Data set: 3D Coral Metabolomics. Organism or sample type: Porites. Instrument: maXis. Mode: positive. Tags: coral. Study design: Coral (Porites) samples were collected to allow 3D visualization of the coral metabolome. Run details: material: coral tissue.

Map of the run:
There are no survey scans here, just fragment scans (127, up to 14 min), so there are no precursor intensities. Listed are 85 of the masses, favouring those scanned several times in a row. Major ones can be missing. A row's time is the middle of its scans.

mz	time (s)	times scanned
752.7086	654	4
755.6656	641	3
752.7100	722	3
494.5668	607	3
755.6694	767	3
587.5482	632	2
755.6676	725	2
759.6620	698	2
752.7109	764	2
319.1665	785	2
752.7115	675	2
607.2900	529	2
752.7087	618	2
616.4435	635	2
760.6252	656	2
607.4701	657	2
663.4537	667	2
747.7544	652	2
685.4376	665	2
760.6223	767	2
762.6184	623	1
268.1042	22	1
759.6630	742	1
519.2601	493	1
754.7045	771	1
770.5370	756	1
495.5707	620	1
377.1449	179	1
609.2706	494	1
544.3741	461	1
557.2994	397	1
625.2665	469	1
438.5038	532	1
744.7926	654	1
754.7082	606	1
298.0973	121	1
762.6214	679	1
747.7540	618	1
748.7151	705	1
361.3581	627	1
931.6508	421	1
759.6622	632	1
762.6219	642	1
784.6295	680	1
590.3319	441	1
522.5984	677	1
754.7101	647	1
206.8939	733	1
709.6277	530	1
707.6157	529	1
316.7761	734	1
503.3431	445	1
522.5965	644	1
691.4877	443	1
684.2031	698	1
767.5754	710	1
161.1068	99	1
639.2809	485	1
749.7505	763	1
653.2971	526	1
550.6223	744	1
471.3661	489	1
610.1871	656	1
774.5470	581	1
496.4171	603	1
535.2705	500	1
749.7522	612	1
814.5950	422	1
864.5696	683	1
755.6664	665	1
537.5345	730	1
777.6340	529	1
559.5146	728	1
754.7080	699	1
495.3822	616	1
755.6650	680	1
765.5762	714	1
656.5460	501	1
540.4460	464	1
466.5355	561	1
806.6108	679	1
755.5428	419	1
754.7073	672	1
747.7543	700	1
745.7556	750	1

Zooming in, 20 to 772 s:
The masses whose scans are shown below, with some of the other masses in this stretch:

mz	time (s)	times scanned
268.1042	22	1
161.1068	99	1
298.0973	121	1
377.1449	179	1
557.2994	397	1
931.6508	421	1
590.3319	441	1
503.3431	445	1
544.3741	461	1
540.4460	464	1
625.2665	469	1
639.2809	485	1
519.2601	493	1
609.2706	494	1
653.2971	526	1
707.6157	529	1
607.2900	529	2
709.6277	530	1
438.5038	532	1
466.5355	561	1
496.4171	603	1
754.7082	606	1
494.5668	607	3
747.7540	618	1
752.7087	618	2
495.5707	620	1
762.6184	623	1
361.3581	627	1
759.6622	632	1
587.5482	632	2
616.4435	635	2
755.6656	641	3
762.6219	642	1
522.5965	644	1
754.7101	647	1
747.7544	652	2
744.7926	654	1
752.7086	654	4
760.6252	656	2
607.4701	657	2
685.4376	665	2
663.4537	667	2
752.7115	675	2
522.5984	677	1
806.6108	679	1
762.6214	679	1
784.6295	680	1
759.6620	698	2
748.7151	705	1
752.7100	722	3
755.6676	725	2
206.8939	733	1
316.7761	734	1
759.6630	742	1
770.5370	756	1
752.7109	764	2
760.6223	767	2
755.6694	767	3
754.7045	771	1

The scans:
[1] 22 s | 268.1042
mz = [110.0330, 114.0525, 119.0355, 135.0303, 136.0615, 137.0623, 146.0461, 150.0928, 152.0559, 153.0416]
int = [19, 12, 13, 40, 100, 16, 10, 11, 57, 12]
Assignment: C10H14N5O4+; most likely C10H13N5O4 as [M+H]+. No structure assigned. Estimated probability 0.89. Class: Purine nucleosides.
Fragment ions: 119.0355: C5H3N4+; 135.0303: C5H3N4O+; 136.0615: C5H6N5+; 152.0559: C5H6N5O+; 153.0416: C5H5N4O2+

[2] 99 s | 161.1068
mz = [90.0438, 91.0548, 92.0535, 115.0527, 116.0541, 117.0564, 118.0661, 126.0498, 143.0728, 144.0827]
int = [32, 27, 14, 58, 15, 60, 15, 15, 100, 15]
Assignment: C10H13N2+; most likely C10H12N2 as [M+H]+. No structure assigned. Some main peaks are unassigned, so the spectrum may be mixed.

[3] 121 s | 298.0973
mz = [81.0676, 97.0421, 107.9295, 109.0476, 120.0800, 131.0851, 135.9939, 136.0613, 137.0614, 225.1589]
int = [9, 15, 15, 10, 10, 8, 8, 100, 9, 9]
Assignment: C11H16N5O3S+; most likely C11H15N5O3S as [M+H]+. No structure assigned. Estimated probability 0.93.
Fragment ions: 120.0800: C8H10N+; 136.0613: C5H6N5+
Candidates for C11H15N5O3S [M+H]+, with the chance of each: 5'-methylthioadenosine, CSCC1OC(n2cnc3c(N)ncnc32)C(O)C1O: 6%; CSC1C(O)C(CO)OC1n1cnc2c(N)ncnc21: 6%; 2-(6-aminopurin-9-yl)-5-(2-sulfanylethyl)oxolane-3,4-diol, Nc1ncnc2c1ncn2C1OC(CCS)C(O)C1O: 3%; not listed: 85%

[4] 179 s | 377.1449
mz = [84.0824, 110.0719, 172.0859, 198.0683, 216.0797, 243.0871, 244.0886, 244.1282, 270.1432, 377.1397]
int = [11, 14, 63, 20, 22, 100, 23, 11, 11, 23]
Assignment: [M+H]+ of C17H20N4O6; best candidate, uncertain: Riboflavin, Cc1cc2nc3c(=O)[nH]c(=O)nc-3n(CC(O)C(O)C(O)CO)c2cc1C. Estimated probability 0.61. Class: Pteridines and derivatives.
Fragment ions: 110.0719: C5H8N3+; 172.0859: C10H10N3+; 216.0797: C16H10N+
Candidates for C17H20N4O6 [M+H]+, with the chance of each: Riboflavin, Cc1cc2nc3c(=O)[nH]c(=O)nc-3n(CC(O)C(O)C(O)CO)c2cc1C: 61%; Cc1cc2nc(-c3nnco3)c(=O)n(CC(O)C(O)C(O)CO)c2cc1C: 8%; Cc1cc2nc3[nH]c(=O)n(CC(O)C(O)C(O)CO)c(=O)c3nc2cc1C: 6%; Cc1cccc2c1nc1c(=O)n(C)c(=O)nc-1n2CC(O)C(O)C(O)CO: 6%; not listed: 19%

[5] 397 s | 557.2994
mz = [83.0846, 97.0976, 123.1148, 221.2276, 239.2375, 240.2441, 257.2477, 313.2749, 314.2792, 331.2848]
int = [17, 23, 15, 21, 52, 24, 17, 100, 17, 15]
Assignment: Tentatively the lipid SQMG 16:0 (C25H48O11S, [M+H]+). Estimated probability 0.69.
Fragment ions: 83.0846: C6H11+; 221.2276: C16H29+; 239.2375: C16H31O+; 257.2477: C16H33O2+; 313.2749: C19H37O3+; 331.2848: C19H39O4+

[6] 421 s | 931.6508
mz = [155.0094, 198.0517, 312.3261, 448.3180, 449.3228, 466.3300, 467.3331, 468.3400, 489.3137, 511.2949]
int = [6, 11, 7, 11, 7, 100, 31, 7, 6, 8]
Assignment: Tentatively the lipid LPE O-18:1 (C23H48NO6P, [2M+H]+). Another ion of the same compound would help confirm this. Estimated probability 0.58.
Fragment ions: 198.0517: C5H13NO5P+; 312.3261: C20H42NO+

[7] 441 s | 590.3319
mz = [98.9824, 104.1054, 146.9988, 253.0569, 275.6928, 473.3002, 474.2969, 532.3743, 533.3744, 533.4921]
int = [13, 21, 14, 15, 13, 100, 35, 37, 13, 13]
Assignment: Formula: undetermined. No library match.

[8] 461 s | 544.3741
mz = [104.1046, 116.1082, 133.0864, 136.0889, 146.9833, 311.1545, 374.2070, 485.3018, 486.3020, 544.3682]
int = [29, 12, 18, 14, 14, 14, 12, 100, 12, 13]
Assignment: Best ion formula, uncertain: C27H56NNaO6P+. Estimated probability 0.59. Class: Glycerophospholipids.
Fragment ions: 116.1082: C6H14NO+; 146.9833: C4H4O4P+; 374.2070: C16H34NNaO5P+; 485.3018: C24H47NaO6P+ (C3H9N lost); 544.3682: precursor
Candidates for C27H56NO6P [M+Na]+, with the chance of each: PC(O-18:1(9Z)/O-1:0), CCCCCCCCC=CCCCCCCCCOCC(COP(=O)([O-])OCC[N+](C)(C)C)OC: 10%; CCCCCCCCCCCCCCCCCCC(COP(=O)([O-])OCC[N+](C)(C)C)OC(C)=O: 8%; not listed: 82%

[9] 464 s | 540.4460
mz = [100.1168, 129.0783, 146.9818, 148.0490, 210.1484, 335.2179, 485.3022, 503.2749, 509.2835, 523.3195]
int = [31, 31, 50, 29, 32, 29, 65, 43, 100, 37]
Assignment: Formula: undetermined. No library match.

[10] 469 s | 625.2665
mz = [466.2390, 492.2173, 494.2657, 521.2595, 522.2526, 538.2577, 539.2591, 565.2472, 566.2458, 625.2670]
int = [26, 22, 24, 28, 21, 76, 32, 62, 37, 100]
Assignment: Losses from the precursor: C2H4O2 to 565.2472. Ranked ion formulas (unconfirmed): C35H37N4O7+, score 0.12. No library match.

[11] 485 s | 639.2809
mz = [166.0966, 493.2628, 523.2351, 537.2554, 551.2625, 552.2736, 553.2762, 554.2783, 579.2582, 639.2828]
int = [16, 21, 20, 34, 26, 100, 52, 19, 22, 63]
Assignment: Best ion formula, uncertain: C36H39N4O7+. Estimated probability 0.58.
Fragment ions: 166.0966: C8H12N3O+; 523.2351: C31H31N4O4+; 579.2582: C34H35N4O5+ (C2H4O2 lost); 639.2828: precursor

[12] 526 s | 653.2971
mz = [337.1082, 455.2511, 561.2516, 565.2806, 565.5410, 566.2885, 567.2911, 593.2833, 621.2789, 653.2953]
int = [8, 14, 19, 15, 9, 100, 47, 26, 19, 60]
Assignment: C37H41N4O7+; most likely C37H40N4O7 as [M+H]+. No structure assigned. Estimated probability 0.89. Class: Tetrapyrroles and derivatives.
Fragment ions: 561.2516: C34H33N4O4+ (C3H8O3 lost); 565.2806: C34H37N4O4+ (C3H4O3 lost); 653.2953: precursor
Candidates for C37H40N4O7 [M+H]+, with the chance of each: C=Cc1c(C)c2cc3nc(c4c5nc(cc6[nH]c(cc1[nH]2)c(C)c6CC)C(C)=C5C(=O)OC4(OC)C(=O)OC)C(CCC(=O)OC)C3C: 15%; C=Cc1c(C)c2cc3nc(c(C(=O)C(=O)OC)c4nc(cc5[nH]c(cc1[nH]2)c(C)c5CC)C(C)=C4C(=O)OC)C(CCC(=O)OC)C3C (in silico): 5%; not listed: 80%

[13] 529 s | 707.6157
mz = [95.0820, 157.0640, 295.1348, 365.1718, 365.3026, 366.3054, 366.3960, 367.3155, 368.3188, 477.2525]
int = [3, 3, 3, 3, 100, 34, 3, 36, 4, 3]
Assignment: Best ion formula, uncertain: C42H84NaO6+. Estimated probability 0.89.
Fragment ions: 367.3155: C21H44NaO3+

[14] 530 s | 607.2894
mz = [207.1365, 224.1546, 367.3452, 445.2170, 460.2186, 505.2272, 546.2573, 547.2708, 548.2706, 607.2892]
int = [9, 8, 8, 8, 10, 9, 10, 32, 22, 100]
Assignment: Losses from the precursor: C2H4O2 to 547.2708. Formula: undetermined. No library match.

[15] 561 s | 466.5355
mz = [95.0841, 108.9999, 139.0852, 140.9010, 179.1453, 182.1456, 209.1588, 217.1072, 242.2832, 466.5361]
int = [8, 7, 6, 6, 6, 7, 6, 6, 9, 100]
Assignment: Best ion formula, uncertain: C32H68N+.

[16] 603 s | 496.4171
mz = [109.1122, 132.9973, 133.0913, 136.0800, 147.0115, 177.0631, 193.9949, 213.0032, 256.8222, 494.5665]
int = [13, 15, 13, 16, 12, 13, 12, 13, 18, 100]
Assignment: Formula: undetermined. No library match.

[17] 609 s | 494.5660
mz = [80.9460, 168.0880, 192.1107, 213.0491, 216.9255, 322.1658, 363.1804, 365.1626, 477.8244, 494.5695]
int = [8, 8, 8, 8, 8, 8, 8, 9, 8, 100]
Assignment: Best ion formula, uncertain: C34H72N+. This scan alone may not settle the call.

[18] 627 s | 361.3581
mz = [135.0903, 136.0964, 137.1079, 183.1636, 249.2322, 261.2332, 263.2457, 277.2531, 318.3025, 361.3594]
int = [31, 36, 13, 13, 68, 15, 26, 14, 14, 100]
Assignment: Best ion formula, uncertain: C24H45N2+.

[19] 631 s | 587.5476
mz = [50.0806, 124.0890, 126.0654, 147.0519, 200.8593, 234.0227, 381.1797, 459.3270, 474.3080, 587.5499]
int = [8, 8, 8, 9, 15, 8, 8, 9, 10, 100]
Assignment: Ion formula C36H72N2NaO2+; adduct and structure open. Another ion of the same compound would help confirm this.

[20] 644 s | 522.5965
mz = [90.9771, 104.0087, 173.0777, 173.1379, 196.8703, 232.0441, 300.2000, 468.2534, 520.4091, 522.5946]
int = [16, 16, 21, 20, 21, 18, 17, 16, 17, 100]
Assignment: Best ion formula, uncertain: C36H76N+. Some main peaks are unassigned, so the spectrum may be mixed.

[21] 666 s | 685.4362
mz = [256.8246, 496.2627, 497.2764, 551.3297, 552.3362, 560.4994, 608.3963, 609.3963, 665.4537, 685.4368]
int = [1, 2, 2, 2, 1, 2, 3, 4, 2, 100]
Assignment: Best ion formula, uncertain: C42H63NaO4P+. Another ion of the same compound would help confirm this.

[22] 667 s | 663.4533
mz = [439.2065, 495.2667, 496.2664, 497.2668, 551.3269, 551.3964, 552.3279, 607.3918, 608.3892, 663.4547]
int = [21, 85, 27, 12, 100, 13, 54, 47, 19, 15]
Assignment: Likely Tris(2,4-di-tert-butylphenyl)phosphate, CC(C)(C)c1ccc(OP(=O)(Oc2ccc(C(C)(C)C)cc2C(C)(C)C)Oc2ccc(C(C)(C)C)cc2C(C)(C)C)c(C(C)(C)C)c1 (C42H63O4P, [M+H]+). Estimated probability 0.80. Class: Organic phosphoric acids and derivatives.
Fragment ions: 439.2065: C26H32O4P+; 495.2667: C30H40O4P+; 551.3269: C34H48O4P+; 607.3918: C38H56O4P+ (C4H8 lost); 663.4547: precursor
Candidates for C42H63O4P [M+H]+, with the chance of each: Tris(2,4-di-tert-butylphenyl)phosphate, CC(C)(C)c1ccc(OP(=O)(Oc2ccc(C(C)(C)C)cc2C(C)(C)C)Oc2ccc(C(C)(C)C)cc2C(C)(C)C)c(C(C)(C)C)c1: 80%; not listed: 20%

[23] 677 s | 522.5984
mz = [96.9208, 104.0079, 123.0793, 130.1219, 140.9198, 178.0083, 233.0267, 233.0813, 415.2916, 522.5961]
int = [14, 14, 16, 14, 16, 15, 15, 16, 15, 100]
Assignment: Best ion formula, uncertain: C36H76N+. This scan alone may not settle the call. Some main peaks are unassigned, so the spectrum may be mixed.

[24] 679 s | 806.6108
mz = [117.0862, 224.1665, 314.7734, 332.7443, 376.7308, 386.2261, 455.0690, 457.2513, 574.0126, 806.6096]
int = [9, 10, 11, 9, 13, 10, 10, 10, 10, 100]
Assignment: Best ion formula, uncertain: C45H85NNaO9+. Another ion of the same compound would help confirm this.

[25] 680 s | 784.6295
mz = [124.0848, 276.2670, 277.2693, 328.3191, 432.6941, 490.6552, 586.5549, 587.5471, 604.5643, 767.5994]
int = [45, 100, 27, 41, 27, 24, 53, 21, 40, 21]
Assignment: Best ion formula, uncertain: C45H86NO9+. Some main peaks are unassigned, so the spectrum may be mixed.

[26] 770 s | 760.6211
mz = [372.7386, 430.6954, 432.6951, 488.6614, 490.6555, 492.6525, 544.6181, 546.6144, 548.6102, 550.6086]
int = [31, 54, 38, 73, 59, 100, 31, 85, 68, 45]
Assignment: Best ion formula, uncertain: C43H87NO7P+. Some main peaks are unassigned, so the spectrum may be mixed.

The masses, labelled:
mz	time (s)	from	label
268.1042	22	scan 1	probably C10H13N5O4 [M+H]+
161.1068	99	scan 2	probably C10H12N2 [M+H]+ (the spectrum may be mixed)
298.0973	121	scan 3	probably C11H15N5O3S [M+H]+
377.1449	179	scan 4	tentatively Riboflavin, C17H20N4O6 [M+H]+
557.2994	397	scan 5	tentatively SQMG 16:0, C25H48O11S [M+H]+
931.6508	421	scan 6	tentatively LPE O-18:1, C23H48NO6P [2M+H]+
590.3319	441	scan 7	unlabelled
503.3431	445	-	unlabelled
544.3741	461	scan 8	tentatively C27H56NNaO6P+
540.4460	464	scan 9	unlabelled
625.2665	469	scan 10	unlabelled
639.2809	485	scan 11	tentatively C36H39N4O7+
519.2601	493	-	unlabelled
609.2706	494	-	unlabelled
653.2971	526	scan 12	probably C37H40N4O7 [M+H]+
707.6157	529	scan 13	tentatively C42H84NaO6+
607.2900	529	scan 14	unlabelled
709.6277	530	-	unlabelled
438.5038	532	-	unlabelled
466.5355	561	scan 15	tentatively C32H68N+
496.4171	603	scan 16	unlabelled
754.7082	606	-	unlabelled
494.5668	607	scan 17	tentatively C34H72N+
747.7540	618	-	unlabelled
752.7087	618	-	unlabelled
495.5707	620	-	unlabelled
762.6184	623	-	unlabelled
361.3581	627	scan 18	tentatively C24H45N2+
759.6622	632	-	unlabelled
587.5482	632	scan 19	probably C36H72N2NaO2+
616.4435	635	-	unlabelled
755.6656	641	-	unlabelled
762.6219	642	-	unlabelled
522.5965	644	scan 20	tentatively C36H76N+ (the spectrum may be mixed)
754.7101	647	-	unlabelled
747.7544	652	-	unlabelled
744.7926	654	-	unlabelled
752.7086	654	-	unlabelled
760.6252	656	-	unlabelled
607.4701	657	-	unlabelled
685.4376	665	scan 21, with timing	probably [M+Na]+ of the molecule that gives 663.4537 (likely Tris(2,4-di-tert-butylphenyl)phosphate), usually a lab contaminant
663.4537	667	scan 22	likely Tris(2,4-di-tert-butylphenyl)phosphate, C42H63O4P [M+H]+, usually a lab contaminant
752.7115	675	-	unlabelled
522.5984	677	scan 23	tentatively C36H76N+ (the spectrum may be mixed)
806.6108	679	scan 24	tentatively C45H85NNaO9+
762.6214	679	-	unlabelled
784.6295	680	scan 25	tentatively C45H86NO9+ (the spectrum may be mixed)
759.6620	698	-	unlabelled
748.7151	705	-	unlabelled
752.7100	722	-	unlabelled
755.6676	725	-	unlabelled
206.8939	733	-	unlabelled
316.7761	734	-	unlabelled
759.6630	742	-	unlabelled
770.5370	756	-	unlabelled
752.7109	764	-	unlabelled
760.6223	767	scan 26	tentatively C43H87NO7P+ (the spectrum may be mixed)
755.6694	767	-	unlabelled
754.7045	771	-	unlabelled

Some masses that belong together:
- At 667 s, 2 masses probably come from one molecule, likely Tris(2,4-di-tert-butylphenyl)phosphate (C42H63O4P), usually a lab contaminant: 663.4537 [M+H]+ and 685.4376 [M+Na]+.